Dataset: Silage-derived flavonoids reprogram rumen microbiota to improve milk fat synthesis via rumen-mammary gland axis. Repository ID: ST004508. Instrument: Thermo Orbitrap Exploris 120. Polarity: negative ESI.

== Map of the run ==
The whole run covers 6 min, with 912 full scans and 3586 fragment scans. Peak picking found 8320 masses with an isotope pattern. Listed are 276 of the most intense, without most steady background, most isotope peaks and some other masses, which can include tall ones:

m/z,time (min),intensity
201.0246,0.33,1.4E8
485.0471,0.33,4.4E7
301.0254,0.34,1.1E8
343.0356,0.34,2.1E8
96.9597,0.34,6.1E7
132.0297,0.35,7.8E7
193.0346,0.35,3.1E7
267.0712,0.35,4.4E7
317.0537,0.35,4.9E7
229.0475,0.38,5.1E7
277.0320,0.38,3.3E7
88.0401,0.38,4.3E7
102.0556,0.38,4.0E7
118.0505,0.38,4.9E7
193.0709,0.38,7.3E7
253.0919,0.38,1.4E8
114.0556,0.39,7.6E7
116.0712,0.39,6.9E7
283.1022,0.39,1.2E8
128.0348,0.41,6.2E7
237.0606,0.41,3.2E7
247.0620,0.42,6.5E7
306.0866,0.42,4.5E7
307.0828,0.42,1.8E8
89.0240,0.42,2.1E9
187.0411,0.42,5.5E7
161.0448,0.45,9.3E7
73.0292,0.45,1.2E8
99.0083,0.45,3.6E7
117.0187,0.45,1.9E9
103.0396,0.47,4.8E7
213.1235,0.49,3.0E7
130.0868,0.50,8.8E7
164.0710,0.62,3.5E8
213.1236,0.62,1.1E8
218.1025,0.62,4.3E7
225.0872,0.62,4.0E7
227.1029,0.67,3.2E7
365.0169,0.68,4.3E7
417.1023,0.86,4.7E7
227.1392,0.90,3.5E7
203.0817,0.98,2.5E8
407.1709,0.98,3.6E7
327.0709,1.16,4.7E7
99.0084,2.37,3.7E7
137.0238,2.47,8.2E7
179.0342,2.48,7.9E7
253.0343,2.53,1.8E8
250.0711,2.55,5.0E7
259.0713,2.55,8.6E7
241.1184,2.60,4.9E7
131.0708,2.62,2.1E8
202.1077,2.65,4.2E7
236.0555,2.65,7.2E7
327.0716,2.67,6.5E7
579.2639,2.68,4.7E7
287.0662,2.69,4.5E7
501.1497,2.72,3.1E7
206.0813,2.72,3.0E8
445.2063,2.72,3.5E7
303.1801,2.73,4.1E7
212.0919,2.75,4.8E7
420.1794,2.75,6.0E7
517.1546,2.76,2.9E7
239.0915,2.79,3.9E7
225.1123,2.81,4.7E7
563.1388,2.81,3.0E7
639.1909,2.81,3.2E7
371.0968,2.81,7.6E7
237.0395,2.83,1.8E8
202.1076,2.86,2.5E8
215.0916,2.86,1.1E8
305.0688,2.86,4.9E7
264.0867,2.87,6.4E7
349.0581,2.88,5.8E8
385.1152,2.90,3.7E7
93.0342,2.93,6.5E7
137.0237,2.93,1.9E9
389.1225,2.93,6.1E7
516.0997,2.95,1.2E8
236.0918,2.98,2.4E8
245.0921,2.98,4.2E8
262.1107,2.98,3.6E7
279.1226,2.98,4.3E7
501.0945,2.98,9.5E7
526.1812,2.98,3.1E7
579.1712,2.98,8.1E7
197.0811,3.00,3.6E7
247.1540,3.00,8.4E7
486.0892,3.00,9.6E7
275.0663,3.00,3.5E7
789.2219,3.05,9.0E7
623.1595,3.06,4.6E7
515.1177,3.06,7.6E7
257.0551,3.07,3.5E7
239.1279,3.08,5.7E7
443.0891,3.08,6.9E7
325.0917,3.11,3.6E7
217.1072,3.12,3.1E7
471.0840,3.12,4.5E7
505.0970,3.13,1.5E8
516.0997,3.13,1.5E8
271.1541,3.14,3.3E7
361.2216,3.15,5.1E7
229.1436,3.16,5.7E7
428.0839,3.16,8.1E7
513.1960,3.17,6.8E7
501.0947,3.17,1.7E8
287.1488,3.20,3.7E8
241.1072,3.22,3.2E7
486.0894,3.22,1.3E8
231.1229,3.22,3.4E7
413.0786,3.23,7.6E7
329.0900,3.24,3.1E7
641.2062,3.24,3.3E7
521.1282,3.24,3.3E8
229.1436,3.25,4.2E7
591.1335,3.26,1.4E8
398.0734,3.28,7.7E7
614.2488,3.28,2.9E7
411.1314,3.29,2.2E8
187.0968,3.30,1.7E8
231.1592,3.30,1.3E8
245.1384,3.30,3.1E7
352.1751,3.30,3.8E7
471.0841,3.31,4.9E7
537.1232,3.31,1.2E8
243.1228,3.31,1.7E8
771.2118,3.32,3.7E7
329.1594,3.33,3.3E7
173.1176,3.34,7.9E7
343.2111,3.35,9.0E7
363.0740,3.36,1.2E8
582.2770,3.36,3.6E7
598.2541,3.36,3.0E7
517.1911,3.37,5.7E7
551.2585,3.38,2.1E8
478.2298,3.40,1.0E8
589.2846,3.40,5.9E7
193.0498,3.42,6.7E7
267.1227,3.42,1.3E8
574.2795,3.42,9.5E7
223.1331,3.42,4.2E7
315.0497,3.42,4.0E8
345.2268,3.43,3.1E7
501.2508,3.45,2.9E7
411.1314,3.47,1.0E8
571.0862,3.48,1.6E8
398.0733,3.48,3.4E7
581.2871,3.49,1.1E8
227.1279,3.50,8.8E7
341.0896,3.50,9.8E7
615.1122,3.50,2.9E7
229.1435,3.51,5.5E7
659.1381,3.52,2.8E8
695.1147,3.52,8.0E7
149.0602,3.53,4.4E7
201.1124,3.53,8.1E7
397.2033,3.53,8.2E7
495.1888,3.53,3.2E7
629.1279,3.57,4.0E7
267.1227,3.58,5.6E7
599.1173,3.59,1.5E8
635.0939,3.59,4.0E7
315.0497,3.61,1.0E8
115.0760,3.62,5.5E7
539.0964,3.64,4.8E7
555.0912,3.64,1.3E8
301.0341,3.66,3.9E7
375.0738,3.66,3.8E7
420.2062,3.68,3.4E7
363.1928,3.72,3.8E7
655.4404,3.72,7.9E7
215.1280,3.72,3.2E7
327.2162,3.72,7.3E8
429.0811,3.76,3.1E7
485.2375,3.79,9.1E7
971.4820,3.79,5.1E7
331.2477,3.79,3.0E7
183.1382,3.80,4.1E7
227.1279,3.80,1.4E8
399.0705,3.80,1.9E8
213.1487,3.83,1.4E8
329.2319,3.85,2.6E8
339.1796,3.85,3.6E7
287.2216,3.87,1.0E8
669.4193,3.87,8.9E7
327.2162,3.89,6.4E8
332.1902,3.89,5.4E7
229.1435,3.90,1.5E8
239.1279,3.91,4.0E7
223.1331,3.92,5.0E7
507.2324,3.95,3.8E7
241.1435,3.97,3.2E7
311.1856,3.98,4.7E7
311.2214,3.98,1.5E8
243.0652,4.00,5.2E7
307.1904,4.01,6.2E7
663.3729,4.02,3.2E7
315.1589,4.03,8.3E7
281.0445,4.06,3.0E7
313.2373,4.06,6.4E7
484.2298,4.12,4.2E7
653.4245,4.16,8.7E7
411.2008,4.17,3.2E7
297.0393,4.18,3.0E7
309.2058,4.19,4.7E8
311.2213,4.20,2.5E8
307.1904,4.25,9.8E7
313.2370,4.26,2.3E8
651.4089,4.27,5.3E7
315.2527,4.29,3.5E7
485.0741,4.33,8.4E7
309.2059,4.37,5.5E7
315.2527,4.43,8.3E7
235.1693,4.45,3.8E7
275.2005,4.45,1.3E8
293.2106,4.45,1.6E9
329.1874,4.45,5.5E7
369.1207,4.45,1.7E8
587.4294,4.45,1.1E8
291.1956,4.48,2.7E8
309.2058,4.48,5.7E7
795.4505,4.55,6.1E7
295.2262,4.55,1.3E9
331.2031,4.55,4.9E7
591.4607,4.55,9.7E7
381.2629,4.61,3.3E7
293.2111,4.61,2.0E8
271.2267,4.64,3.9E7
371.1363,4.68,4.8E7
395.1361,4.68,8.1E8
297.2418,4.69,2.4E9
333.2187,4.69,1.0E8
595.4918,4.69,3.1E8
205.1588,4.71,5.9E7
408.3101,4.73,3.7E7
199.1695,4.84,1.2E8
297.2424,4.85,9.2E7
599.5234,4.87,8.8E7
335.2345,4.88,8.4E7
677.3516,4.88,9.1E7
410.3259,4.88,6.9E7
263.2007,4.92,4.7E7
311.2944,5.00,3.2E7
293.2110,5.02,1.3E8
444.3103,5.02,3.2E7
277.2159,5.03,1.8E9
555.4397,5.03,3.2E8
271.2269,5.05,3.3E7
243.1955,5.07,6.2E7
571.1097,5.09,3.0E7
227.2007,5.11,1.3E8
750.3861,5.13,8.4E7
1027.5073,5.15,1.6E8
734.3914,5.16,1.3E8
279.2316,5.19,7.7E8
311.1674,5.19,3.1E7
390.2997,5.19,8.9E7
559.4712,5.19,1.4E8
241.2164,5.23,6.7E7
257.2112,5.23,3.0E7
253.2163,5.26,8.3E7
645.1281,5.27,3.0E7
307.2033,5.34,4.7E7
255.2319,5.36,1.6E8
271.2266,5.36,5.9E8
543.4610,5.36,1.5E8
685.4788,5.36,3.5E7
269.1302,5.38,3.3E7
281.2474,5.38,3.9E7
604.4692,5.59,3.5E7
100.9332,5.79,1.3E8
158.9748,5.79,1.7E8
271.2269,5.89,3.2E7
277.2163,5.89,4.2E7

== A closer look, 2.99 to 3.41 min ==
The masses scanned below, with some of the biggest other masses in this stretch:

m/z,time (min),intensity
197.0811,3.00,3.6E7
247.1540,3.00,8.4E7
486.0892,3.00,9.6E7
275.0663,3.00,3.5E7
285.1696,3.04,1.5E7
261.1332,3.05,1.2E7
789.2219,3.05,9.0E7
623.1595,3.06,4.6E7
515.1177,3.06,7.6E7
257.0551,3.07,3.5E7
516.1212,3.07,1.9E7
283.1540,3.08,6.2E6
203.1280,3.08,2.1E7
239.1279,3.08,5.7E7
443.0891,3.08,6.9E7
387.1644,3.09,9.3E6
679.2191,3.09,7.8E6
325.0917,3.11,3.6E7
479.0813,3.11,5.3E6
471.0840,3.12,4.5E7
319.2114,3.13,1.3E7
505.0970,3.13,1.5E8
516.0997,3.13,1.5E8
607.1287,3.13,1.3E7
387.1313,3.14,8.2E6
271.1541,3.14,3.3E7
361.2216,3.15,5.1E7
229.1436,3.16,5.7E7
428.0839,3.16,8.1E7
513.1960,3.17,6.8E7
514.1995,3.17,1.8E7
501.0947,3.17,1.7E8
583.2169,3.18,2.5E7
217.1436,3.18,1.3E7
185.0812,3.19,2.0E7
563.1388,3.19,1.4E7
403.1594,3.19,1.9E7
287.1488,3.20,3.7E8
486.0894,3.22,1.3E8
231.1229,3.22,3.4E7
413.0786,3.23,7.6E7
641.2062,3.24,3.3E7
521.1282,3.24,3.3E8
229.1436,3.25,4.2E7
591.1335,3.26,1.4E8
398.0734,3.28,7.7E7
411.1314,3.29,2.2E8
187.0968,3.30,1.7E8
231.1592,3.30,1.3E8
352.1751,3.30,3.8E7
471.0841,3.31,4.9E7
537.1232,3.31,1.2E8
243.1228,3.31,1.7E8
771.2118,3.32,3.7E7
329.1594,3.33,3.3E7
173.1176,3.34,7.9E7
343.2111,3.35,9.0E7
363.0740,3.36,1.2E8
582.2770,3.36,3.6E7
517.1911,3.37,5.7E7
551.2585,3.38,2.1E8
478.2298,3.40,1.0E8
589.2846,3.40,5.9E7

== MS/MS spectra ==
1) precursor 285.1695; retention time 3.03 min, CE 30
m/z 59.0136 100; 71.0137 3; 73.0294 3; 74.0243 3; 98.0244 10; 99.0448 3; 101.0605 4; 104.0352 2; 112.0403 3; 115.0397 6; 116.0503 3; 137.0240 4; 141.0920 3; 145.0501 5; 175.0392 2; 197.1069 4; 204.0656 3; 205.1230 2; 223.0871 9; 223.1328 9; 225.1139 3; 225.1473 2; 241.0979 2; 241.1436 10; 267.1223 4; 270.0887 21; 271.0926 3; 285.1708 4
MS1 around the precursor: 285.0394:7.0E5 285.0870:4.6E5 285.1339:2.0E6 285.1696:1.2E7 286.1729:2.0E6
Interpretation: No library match. Tentative formulas, best first: C15H25O5-, score 0.75. Top candidate: [M-H]- of C15H26O5. If C15H25O5-: fragments: 241.1436 C13H21O4-, 223.1328 C13H19O3-, 145.0501 C6H9O4-, 115.0397 C5H7O3-, 59.0136 C2H3O2-.

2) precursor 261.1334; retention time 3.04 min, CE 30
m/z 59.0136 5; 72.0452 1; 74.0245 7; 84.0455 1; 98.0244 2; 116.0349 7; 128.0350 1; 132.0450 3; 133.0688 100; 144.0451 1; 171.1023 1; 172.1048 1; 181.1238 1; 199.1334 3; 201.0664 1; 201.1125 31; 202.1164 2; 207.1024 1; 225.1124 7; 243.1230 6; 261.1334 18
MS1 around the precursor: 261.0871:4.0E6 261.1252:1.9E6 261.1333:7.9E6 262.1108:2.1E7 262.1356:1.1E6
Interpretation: Composition C12H21O6-; not identified further. Some main peaks are unassigned, so the spectrum may be mixed.

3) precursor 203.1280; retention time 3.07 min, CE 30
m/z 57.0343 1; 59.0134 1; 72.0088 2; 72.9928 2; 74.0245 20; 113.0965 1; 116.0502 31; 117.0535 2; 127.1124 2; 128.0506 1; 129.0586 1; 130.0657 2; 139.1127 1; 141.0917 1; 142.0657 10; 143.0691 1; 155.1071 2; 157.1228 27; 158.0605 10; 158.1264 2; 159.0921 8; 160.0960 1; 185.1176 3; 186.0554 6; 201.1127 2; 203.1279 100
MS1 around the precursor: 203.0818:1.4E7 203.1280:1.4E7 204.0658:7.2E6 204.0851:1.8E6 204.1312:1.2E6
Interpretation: Composition C10H19O4-; not identified further. The spectrum may be mixed.

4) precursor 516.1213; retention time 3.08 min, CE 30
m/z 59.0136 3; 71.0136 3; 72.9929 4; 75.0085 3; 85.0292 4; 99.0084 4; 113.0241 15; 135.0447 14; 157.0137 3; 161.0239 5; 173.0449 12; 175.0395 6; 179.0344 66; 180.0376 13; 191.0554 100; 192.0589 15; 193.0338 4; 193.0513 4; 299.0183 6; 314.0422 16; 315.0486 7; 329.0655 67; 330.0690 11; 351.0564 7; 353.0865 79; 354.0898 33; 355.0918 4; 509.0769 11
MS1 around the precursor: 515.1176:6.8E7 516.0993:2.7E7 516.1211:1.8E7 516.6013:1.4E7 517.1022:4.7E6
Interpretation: [M-H]- of C25H24O12: Isochlorogenic acid A, O=C(C=Cc1ccc(O)c(O)c1)OC1CC(O)(C(=O)O)CC(OC(=O)C=Cc2ccc(O)c(O)c2)C1O, or an isomer much like it. What was isolated is the M+1 isotope of that ion. Estimated probability 0.93. The spectrum may be mixed.

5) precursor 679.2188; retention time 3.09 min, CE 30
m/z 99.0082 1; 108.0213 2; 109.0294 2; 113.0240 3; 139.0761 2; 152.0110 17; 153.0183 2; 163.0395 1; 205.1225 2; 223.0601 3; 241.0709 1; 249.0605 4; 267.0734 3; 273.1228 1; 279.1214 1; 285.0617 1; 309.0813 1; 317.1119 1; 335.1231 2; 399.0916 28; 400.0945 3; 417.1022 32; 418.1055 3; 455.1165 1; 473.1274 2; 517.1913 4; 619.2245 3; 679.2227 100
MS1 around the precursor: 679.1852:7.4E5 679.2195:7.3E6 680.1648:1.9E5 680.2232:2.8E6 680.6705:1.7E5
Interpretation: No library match. Tentative formulas, best first: C27H39N2O18-, score 0.15. Fragments with one fitting formula: 139.0761 C8H11O2-, 113.0240 C5H5O3-, 109.0294 C6H5O2-.

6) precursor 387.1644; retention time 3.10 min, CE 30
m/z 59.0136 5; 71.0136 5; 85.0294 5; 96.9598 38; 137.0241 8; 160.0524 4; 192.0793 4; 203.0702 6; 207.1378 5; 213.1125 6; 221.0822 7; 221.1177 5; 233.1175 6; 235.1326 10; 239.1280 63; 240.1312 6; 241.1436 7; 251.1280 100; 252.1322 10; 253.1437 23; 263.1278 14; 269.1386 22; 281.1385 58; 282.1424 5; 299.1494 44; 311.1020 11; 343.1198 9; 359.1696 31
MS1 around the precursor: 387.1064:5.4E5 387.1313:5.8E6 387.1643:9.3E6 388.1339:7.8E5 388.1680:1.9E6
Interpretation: Ion formula probably C18H27O9-. Estimated probability 0.76.
Fragment ions:
- m/z 359.1696 C17H27O8- loss of CO
- m/z 299.1494 C15H23O6- loss of C3H4O3
- m/z 281.1385 C15H21O5-
- m/z 269.1386 C14H21O5-
- m/z 263.1278 C15H19O4-
- m/z 253.1437 C14H21O4-
- m/z 251.1280 C14H19O4-
- m/z 241.1436 C13H21O4-
- m/z 239.1280 C13H19O4-
- m/z 235.1326 C14H19O3-
- m/z 233.1175 C14H17O3-
- m/z 221.1177 C13H17O3-
- m/z 213.1125 C11H17O4-
- m/z 207.1378 C13H19O2-
- m/z 203.0702 C12H11O3-
- m/z 137.0241 C7H5O3-
- m/z 85.0294 C4H5O2-
- m/z 71.0136 C3H3O2-
- m/z 59.0136 C2H3O2-

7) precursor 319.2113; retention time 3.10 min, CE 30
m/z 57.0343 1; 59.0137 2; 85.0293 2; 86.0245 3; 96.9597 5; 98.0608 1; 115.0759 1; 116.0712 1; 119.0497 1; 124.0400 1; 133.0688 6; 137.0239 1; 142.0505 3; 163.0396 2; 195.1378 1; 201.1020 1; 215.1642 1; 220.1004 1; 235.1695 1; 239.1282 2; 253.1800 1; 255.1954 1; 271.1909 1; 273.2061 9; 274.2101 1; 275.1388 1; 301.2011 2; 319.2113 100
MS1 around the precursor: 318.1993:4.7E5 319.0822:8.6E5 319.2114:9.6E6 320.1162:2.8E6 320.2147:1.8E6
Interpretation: Composition C16H31O6-; not identified further.

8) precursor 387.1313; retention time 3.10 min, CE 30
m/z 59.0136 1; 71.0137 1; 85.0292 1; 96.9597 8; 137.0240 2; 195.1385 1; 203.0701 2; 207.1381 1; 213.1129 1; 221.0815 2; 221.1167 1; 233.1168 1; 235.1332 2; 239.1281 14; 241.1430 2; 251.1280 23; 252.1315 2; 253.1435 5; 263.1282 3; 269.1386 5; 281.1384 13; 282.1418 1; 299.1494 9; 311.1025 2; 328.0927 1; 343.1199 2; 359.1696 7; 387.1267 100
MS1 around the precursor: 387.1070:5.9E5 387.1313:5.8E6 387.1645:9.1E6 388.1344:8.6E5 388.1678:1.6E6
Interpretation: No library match. Tentative formulas, best first: C16H24N2O7P-, score 0.11. Fragments with one fitting formula: 85.0292 C4H5O2-, 71.0137 C3H3O2-, 59.0136 C2H3O2-. The spectrum may be mixed.

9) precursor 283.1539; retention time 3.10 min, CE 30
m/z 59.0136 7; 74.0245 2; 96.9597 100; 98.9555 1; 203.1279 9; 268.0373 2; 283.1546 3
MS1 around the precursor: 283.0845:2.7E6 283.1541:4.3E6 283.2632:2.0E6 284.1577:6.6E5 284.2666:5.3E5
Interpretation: Composition C15H23O5-; not identified further. A better scan would help confirm this. The spectrum may be mixed.

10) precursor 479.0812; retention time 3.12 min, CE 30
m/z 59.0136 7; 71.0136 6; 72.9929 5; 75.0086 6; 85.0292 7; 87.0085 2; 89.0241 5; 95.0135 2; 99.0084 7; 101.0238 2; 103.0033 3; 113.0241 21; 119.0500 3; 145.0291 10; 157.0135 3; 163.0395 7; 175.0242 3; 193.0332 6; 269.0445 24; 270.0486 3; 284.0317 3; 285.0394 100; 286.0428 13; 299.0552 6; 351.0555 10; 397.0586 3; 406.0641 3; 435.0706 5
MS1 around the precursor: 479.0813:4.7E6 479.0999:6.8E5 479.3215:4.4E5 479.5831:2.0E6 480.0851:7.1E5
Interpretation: Ion formula probably C21H19O13-. Estimated probability 0.78.
Fragment ions:
- m/z 299.0552 C16H11O6-
- m/z 285.0394 C15H9O6-
- m/z 269.0445 C15H9O5-
- m/z 163.0395 C9H7O3-
- m/z 145.0291 C9H5O2-
- m/z 113.0241 C5H5O3-
- m/z 99.0084 C4H3O3-
- m/z 89.0241 C3H5O3-
- m/z 85.0292 C4H5O2-
- m/z 75.0086 C2H3O3-
- m/z 72.9929 C2HO3-
- m/z 71.0136 C3H3O2-
- m/z 59.0136 C2H3O2-

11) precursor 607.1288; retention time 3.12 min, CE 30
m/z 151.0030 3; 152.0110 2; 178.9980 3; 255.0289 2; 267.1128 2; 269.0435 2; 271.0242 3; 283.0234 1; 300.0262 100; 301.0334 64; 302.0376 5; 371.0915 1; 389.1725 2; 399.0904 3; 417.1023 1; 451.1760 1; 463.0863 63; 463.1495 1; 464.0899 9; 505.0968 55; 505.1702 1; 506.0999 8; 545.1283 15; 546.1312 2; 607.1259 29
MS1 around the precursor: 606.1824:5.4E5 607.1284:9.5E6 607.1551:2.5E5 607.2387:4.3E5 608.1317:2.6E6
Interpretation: Tentatively CC(O)(CC(=O)O)CC(=O)OCC1OC(Oc2c(-c3ccc(O)c(O)c3)oc3cc(O)cc(O)c3c2=O)C(O)C(O)C1O or a related isomer (C27H28O16, [M-H]-). Estimated probability 0.55. Class: Flavonoids.
Fragment ions:
- m/z 607.1259 C27H27O16- precursor
- m/z 545.1283 C26H25O13- loss of CH2O3
- m/z 505.0968 C23H21O13-
- m/z 463.0863 C21H19O12-
- m/z 301.0334 C15H9O7-
- m/z 300.0262 C15H8O7-•

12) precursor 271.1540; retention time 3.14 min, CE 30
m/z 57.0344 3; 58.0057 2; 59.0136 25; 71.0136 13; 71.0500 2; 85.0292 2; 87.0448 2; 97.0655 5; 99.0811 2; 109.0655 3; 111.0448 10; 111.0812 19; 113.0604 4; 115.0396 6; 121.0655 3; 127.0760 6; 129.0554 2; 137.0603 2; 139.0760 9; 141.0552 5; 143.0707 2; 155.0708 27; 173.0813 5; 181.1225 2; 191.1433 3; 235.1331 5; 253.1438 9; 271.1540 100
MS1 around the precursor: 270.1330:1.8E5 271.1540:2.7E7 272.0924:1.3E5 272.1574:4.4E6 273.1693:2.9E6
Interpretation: Tentatively the lipid FA 14:2;O3 (C14H24O5, [M-H]-). Estimated probability 0.53.
Fragment ions:
- m/z 271.1540 C14H23O5- precursor
- m/z 253.1438 C14H21O4- loss of H2O
- m/z 235.1331 C14H19O3- loss of 2 H2O
- m/z 191.1433 C13H19O- loss of CH4O4
- m/z 181.1225 C11H17O2- loss of C3H6O3
- m/z 173.0813 C8H13O4- loss of C6H10O
- m/z 155.0708 C8H11O3-
- m/z 143.0707 C7H11O3-
- m/z 141.0552 C7H9O3-
- m/z 139.0760 C8H11O2-
- m/z 137.0603 C8H9O2-
- m/z 129.0554 C6H9O3-
- m/z 127.0760 C7H11O2-
- m/z 121.0655 C8H9O-
- m/z 115.0396 C5H7O3-
- m/z 113.0604 C6H9O2-
- m/z 111.0812 C7H11O-
- m/z 111.0448 C6H7O2-
- m/z 109.0655 C7H9O-
- m/z 99.0811 C6H11O-
- m/z 97.0655 C6H9O-
- m/z 87.0448 C4H7O2-
- m/z 85.0292 C4H5O2-
- m/z 71.0500 C4H7O-
- m/z 71.0136 C3H3O2-
- m/z 59.0136 C2H3O2-
- m/z 57.0344 C3H5O-

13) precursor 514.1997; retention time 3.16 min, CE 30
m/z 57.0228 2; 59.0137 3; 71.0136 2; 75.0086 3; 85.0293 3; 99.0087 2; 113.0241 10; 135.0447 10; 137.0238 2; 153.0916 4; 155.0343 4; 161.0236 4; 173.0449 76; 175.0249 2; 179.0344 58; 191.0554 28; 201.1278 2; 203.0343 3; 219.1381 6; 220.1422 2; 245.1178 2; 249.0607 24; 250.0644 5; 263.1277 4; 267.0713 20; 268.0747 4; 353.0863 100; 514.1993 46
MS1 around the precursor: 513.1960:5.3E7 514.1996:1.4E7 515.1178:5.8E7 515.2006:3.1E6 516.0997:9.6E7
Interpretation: Likely formula C24H34O12 ([M-H]-, ion C24H33O12-). What was isolated is the M+1 isotope of that ion. Estimated probability 0.92.

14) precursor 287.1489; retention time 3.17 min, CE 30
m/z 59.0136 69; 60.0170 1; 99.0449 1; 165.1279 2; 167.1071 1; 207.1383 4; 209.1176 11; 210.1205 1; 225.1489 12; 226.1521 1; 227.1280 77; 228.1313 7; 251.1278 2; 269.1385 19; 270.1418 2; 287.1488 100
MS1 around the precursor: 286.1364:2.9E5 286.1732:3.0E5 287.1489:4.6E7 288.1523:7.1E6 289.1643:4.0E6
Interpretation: Composition C14H23O6-; not identified further. Estimated probability 1.00.
Fragment ions:
- m/z 287.1488 C14H23O6- precursor
- m/z 269.1385 C14H21O5- loss of H2O
- m/z 227.1280 C12H19O4- loss of C2H4O2
- m/z 225.1489 C13H21O3- loss of CH2O3
- m/z 209.1176 C12H17O3- loss of C2H6O3
- m/z 207.1383 C13H19O2- loss of CH4O4
- m/z 59.0136 C2H3O2-

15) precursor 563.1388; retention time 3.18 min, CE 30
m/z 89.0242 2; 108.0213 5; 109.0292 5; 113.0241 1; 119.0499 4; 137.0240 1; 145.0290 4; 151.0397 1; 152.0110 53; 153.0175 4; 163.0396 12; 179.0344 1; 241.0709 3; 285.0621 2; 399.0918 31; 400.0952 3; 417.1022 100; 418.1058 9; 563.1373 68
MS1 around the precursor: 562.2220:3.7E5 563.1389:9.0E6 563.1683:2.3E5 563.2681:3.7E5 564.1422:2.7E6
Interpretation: Likely formula C26H28O14 ([M-H]-, ion C26H27O14-). Estimated probability 1.00. Class: Organooxygen compounds.
Candidates for C26H28O14 [M-H]-, with the chance of each:
- O=C(C=Cc1ccc(O)cc1)OCC1(O)COC(OC2C(Oc3ccc(O)c(C(=O)O)c3)OCC(O)C2O)C1O (in silico) 19%
- O=C(C=Cc1ccc(O)cc1)OC1(CO)COC(OC2C(Oc3ccc(O)c(C(=O)O)c3)OCC(O)C2O)C1O (in silico) 3%
- not listed 78%
Fragment ions:
- m/z 563.1373 C26H27O14- precursor
- m/z 417.1022 C17H21O12-
- m/z 399.0918 C17H19O11-
- m/z 163.0396 C9H7O3-
- m/z 152.0110 C7H4O4-•
- m/z 109.0292 C6H5O2-

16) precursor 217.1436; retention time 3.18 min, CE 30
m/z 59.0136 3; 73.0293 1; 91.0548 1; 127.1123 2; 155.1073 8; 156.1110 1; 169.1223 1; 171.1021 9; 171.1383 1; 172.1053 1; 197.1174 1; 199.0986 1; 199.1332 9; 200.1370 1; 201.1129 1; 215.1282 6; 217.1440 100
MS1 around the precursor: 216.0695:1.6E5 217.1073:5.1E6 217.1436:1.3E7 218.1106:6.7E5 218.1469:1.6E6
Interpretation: Composition C11H21O4-; not identified further. Estimated probability 1.00. Class: Hydroxy acids and derivatives.
Fragment ions:
- m/z 217.1440 C11H21O4- precursor
- m/z 201.1129 C10H17O4- loss of CH4
- m/z 199.1332 C11H19O3- loss of H2O
- m/z 171.1383 C10H19O2- loss of CH2O2
- m/z 171.1021 C9H15O3- loss of C2H6O
- m/z 169.1223 C10H17O2- loss of CH4O2
- m/z 155.1073 C9H15O2- loss of C2H6O2
- m/z 127.1123 C8H15O- loss of C3H6O3
- m/z 91.0548 C7H7-
- m/z 73.0293 C3H5O2-
- m/z 59.0136 C2H3O2-

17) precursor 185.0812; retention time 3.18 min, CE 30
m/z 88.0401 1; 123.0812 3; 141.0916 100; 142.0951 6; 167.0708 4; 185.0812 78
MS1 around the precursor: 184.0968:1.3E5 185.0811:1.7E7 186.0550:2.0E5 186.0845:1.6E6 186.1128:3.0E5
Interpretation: Likely formula C9H14O4 ([M-H]-, ion C9H13O4-). Estimated probability 0.99.
Candidates for C9H14O4 [M-H]-, with the chance of each:
- 1,1-Cyclopentanediacetic acid, O=C(O)CC1(CC(=O)O)CCCC1 16%
- 2-[3-(carboxymethyl)cyclopentyl]acetic acid, O=C(O)CC1CCC(CC(=O)O)C1 3%
- not listed 81%
Fragment ions:
- m/z 185.0812 C9H13O4- precursor
- m/z 167.0708 C9H11O3- loss of H2O
- m/z 141.0916 C8H13O2- loss of CO2

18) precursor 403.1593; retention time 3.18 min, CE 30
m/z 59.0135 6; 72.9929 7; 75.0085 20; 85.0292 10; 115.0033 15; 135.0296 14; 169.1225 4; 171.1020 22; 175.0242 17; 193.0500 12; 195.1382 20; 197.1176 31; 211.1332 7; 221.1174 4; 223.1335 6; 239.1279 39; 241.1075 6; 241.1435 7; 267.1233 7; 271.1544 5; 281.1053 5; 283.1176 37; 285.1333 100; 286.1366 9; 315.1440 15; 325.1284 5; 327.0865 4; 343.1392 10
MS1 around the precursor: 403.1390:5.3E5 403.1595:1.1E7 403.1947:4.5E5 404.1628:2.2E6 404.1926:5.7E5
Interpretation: [M-H]- of C18H28O10; probably O=C(O)CCCCCCCC1OC(O)CC1C1(O)C(=O)OC2C(O)COC21O or a near isomer. Estimated probability 0.72.
Fragment ions:
- m/z 343.1392 C16H23O8- loss of C2H4O2
- m/z 325.1284 C16H21O7- loss of C2H6O3
- m/z 315.1440 C15H23O7- loss of C3H4O3
- m/z 285.1333 C14H21O6-
- m/z 283.1176 C14H19O6-
- m/z 271.1544 C14H23O5-
- m/z 267.1233 C14H19O5-
- m/z 241.1435 C13H21O4-
- m/z 241.1075 C12H17O5-
- m/z 239.1279 C13H19O4-
- m/z 223.1335 C13H19O3-
- m/z 221.1174 C13H17O3-
- m/z 211.1332 C12H19O3-
- m/z 197.1176 C11H17O3-
- m/z 195.1382 C12H19O2-
- m/z 193.0500 C10H9O4-
- m/z 175.0242 C6H7O6-
- m/z 171.1020 C9H15O3-
- m/z 135.0296 C4H7O5-
- m/z 115.0033 C4H3O4-
- m/z 85.0292 C4H5O2-
- m/z 75.0085 C2H3O3-
- m/z 72.9929 C2HO3-
- m/z 59.0135 C2H3O2-

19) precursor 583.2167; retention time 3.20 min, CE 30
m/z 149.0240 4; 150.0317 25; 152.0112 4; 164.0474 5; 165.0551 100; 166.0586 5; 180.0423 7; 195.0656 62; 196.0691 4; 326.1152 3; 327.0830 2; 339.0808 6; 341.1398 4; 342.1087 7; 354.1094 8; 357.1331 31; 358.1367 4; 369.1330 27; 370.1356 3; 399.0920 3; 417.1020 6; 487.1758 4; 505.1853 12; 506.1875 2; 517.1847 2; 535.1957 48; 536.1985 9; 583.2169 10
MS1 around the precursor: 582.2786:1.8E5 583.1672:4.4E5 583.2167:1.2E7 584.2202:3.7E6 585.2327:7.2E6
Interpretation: Tentatively buddlenol B, COc1cc(C(O)C(CO)Oc2c(OC)cc(C3Oc4c(OC)cc(C=CCO)cc4C3CO)cc2OC)ccc1O or a related isomer (C31H36O11, [M-H]-). Estimated probability 0.51.
Candidates for C31H36O11 [M-H]-, with the chance of each:
- buddlenol B, COc1cc(C(O)C(CO)Oc2c(OC)cc(C3Oc4c(OC)cc(C=CCO)cc4C3CO)cc2OC)ccc1O 35%
- Ficusesquilignan A, COc1cc(C(O)C(CO)Oc2ccc(C3OCC4C(c5cc(OC)c(O)c(OC)c5)OCC34)cc2OC)ccc1O 3%
- not listed 62%
Fragment ions:
- m/z 583.2169 C31H35O11- precursor
- m/z 535.1957 C30H31O9- loss of CH4O2
- m/z 505.1853 C29H29O8- loss of C2H6O3
- m/z 369.1330 C21H21O6-
- m/z 357.1331 C20H21O6-
- m/z 195.0656 C10H11O4-
- m/z 165.0551 C9H9O3-
- m/z 150.0317 C8H6O3-•
- m/z 149.0240 C8H5O3-

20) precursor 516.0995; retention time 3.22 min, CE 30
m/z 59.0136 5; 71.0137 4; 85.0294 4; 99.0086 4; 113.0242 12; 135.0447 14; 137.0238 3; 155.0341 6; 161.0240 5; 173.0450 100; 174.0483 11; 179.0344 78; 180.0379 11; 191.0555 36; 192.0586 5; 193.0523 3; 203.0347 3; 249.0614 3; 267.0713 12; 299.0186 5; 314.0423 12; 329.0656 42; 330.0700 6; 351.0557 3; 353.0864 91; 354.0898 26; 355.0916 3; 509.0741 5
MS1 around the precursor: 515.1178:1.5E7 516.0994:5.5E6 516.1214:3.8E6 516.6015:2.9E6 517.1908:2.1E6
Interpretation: Likely multiply charged ion. This ion alone may not settle the call. Estimated probability 0.90. The spectrum may be mixed.

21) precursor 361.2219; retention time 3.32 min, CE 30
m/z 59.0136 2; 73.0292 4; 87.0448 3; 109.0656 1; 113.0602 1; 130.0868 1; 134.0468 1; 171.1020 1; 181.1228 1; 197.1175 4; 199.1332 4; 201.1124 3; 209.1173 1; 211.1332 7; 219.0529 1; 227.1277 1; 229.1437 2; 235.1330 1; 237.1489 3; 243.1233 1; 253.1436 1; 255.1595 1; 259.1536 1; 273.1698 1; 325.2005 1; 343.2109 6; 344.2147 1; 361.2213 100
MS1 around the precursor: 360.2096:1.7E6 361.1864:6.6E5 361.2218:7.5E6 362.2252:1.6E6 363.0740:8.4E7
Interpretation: Composition C18H33O7-; not identified further. Estimated probability 1.00.
Fragment ions:
- m/z 361.2213 C18H33O7- precursor
- m/z 343.2109 C18H31O6- loss of H2O
- m/z 325.2005 C18H29O5- loss of 2 H2O
- m/z 273.1698 C14H25O5- loss of C4H8O2
- m/z 259.1536 C13H23O5-
- m/z 255.1595 C14H23O4-
- m/z 243.1233 C12H19O5-
- m/z 229.1437 C12H21O4-
- m/z 227.1277 C12H19O4-
- m/z 211.1332 C12H19O3-
- m/z 201.1124 C10H17O4-
- m/z 199.1332 C11H19O3-
- m/z 197.1175 C11H17O3-
- m/z 181.1228 C11H17O2-
- m/z 171.1020 C9H15O3-
- m/z 113.0602 C6H9O2-
- m/z 109.0656 C7H9O-
- m/z 87.0448 C4H7O2-
- m/z 73.0292 C3H5O2-
- m/z 59.0136 C2H3O2-

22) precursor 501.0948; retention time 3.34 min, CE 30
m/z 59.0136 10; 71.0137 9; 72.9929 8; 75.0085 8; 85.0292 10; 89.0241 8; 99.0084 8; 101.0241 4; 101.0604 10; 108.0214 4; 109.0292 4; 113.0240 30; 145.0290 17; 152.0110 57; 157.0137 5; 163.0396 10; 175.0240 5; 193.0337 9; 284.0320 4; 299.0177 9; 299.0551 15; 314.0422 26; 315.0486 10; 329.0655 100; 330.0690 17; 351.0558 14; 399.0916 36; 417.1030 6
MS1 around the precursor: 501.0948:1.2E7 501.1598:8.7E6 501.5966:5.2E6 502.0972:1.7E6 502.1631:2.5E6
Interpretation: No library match. No confident formula. Fragments with one fitting formula: 157.0137 C6H5O5-, 113.0240 C5H5O3-, 101.0604 C5H9O2-, 99.0084 C4H3O3-, 89.0241 C3H5O3-, 85.0292 C4H5O2-, 75.0085 C2H3O3-, 72.9929 C2HO3-, 71.0137 C3H3O2-, 59.0136 C2H3O2-. The spectrum may be mixed.

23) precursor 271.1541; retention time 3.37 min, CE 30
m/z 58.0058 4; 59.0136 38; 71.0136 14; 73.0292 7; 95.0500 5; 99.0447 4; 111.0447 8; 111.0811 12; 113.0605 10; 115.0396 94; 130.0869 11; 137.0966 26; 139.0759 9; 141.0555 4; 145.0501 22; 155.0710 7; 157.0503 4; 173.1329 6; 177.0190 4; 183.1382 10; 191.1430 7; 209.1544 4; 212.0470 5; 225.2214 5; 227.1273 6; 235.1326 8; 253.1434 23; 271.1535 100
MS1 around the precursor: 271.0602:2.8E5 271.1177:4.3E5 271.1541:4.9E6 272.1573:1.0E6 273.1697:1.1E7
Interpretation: Composition C14H23O5-; not identified further. Estimated probability 1.00. Class: Fatty Acyls.
Fragment ions:
- m/z 271.1535 C14H23O5- precursor
- m/z 253.1434 C14H21O4- loss of H2O
- m/z 235.1326 C14H19O3- loss of 2 H2O
- m/z 227.1273 C12H19O4- loss of C2H4O
- m/z 209.1544 C13H21O2- loss of CH2O3
- m/z 191.1430 C13H19O- loss of CH4O4
- m/z 183.1382 C11H19O2- loss of C3H4O3
- m/z 173.1329 C13H17-
- m/z 157.0503 C7H9O4-
- m/z 155.0710 C8H11O3-
- m/z 145.0501 C6H9O4-
- m/z 141.0555 C7H9O3-
- m/z 139.0759 C8H11O2-
- m/z 137.0966 C9H13O-
- m/z 115.0396 C5H7O3-
- m/z 113.0605 C6H9O2-
- m/z 111.0811 C7H11O-
- m/z 111.0447 C6H7O2-
- m/z 99.0447 C5H7O2-
- m/z 95.0500 C6H7O-
- m/z 73.0292 C3H5O2-
- m/z 71.0136 C3H3O2-
- m/z 59.0136 C2H3O2-

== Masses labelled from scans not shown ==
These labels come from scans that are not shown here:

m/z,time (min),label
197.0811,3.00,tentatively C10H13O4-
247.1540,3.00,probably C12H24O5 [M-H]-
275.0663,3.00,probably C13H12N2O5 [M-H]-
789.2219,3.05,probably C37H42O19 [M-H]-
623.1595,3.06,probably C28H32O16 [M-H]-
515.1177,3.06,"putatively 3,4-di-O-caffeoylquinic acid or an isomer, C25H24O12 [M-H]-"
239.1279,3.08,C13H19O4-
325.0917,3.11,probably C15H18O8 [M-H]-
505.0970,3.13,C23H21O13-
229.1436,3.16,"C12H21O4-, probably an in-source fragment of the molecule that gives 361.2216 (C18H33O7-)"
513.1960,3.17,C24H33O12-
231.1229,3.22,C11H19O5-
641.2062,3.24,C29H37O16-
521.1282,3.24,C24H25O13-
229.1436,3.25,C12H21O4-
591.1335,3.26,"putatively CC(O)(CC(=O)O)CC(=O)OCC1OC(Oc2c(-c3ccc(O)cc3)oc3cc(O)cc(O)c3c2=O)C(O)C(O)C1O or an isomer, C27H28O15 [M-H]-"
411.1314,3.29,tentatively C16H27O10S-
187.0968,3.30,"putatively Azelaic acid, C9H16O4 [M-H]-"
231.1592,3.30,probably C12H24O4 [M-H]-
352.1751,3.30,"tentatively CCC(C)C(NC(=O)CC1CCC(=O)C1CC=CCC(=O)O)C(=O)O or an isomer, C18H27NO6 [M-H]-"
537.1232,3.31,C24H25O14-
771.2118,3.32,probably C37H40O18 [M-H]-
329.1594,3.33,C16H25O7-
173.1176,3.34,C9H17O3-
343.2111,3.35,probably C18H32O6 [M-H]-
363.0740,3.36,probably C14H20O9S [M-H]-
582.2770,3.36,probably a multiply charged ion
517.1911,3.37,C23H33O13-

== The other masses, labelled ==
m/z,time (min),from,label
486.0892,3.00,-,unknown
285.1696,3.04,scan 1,unknown
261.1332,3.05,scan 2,probably C12H21O6- (the spectrum may be mixed)
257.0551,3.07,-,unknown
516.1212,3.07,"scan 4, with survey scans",probably an isotope peak of 515.1177
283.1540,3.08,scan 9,probably C15H23O5- (the spectrum may be mixed)
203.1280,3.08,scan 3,probably C10H19O4- (the spectrum may be mixed)
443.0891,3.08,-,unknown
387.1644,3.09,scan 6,tentatively C18H27O9-
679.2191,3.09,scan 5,unknown
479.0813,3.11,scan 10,tentatively C21H19O13-
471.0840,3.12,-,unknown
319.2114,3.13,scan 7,probably C16H31O6-
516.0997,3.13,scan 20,probably a multiply charged ion
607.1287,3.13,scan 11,"tentatively CC(O)(CC(=O)O)CC(=O)OCC1OC(Oc2c(-c3ccc(O)c(O)c3)oc3cc(O)cc(O)c3c2=O)C(O)C(O)C1O or an isomer, C27H28O16 [M-H]-"
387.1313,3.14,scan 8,unknown
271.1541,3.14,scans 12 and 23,"tentatively FA 14:2;O3, C14H24O5 [M-H]-"
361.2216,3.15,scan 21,C18H33O7-
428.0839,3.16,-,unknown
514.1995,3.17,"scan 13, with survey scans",probably an isotope peak of 513.1960
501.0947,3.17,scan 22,unknown
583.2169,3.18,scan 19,"tentatively buddlenol B or an isomer, C31H36O11 [M-H]-"
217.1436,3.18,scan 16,C11H21O4-
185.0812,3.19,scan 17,probably C9H14O4 [M-H]-
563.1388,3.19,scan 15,probably C26H28O14 [M-H]-
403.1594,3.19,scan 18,"likely O=C(O)CCCCCCCC1OC(O)CC1C1(O)C(=O)OC2C(O)COC21O or an isomer, C18H28O10 [M-H]-"
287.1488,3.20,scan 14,C14H23O6-
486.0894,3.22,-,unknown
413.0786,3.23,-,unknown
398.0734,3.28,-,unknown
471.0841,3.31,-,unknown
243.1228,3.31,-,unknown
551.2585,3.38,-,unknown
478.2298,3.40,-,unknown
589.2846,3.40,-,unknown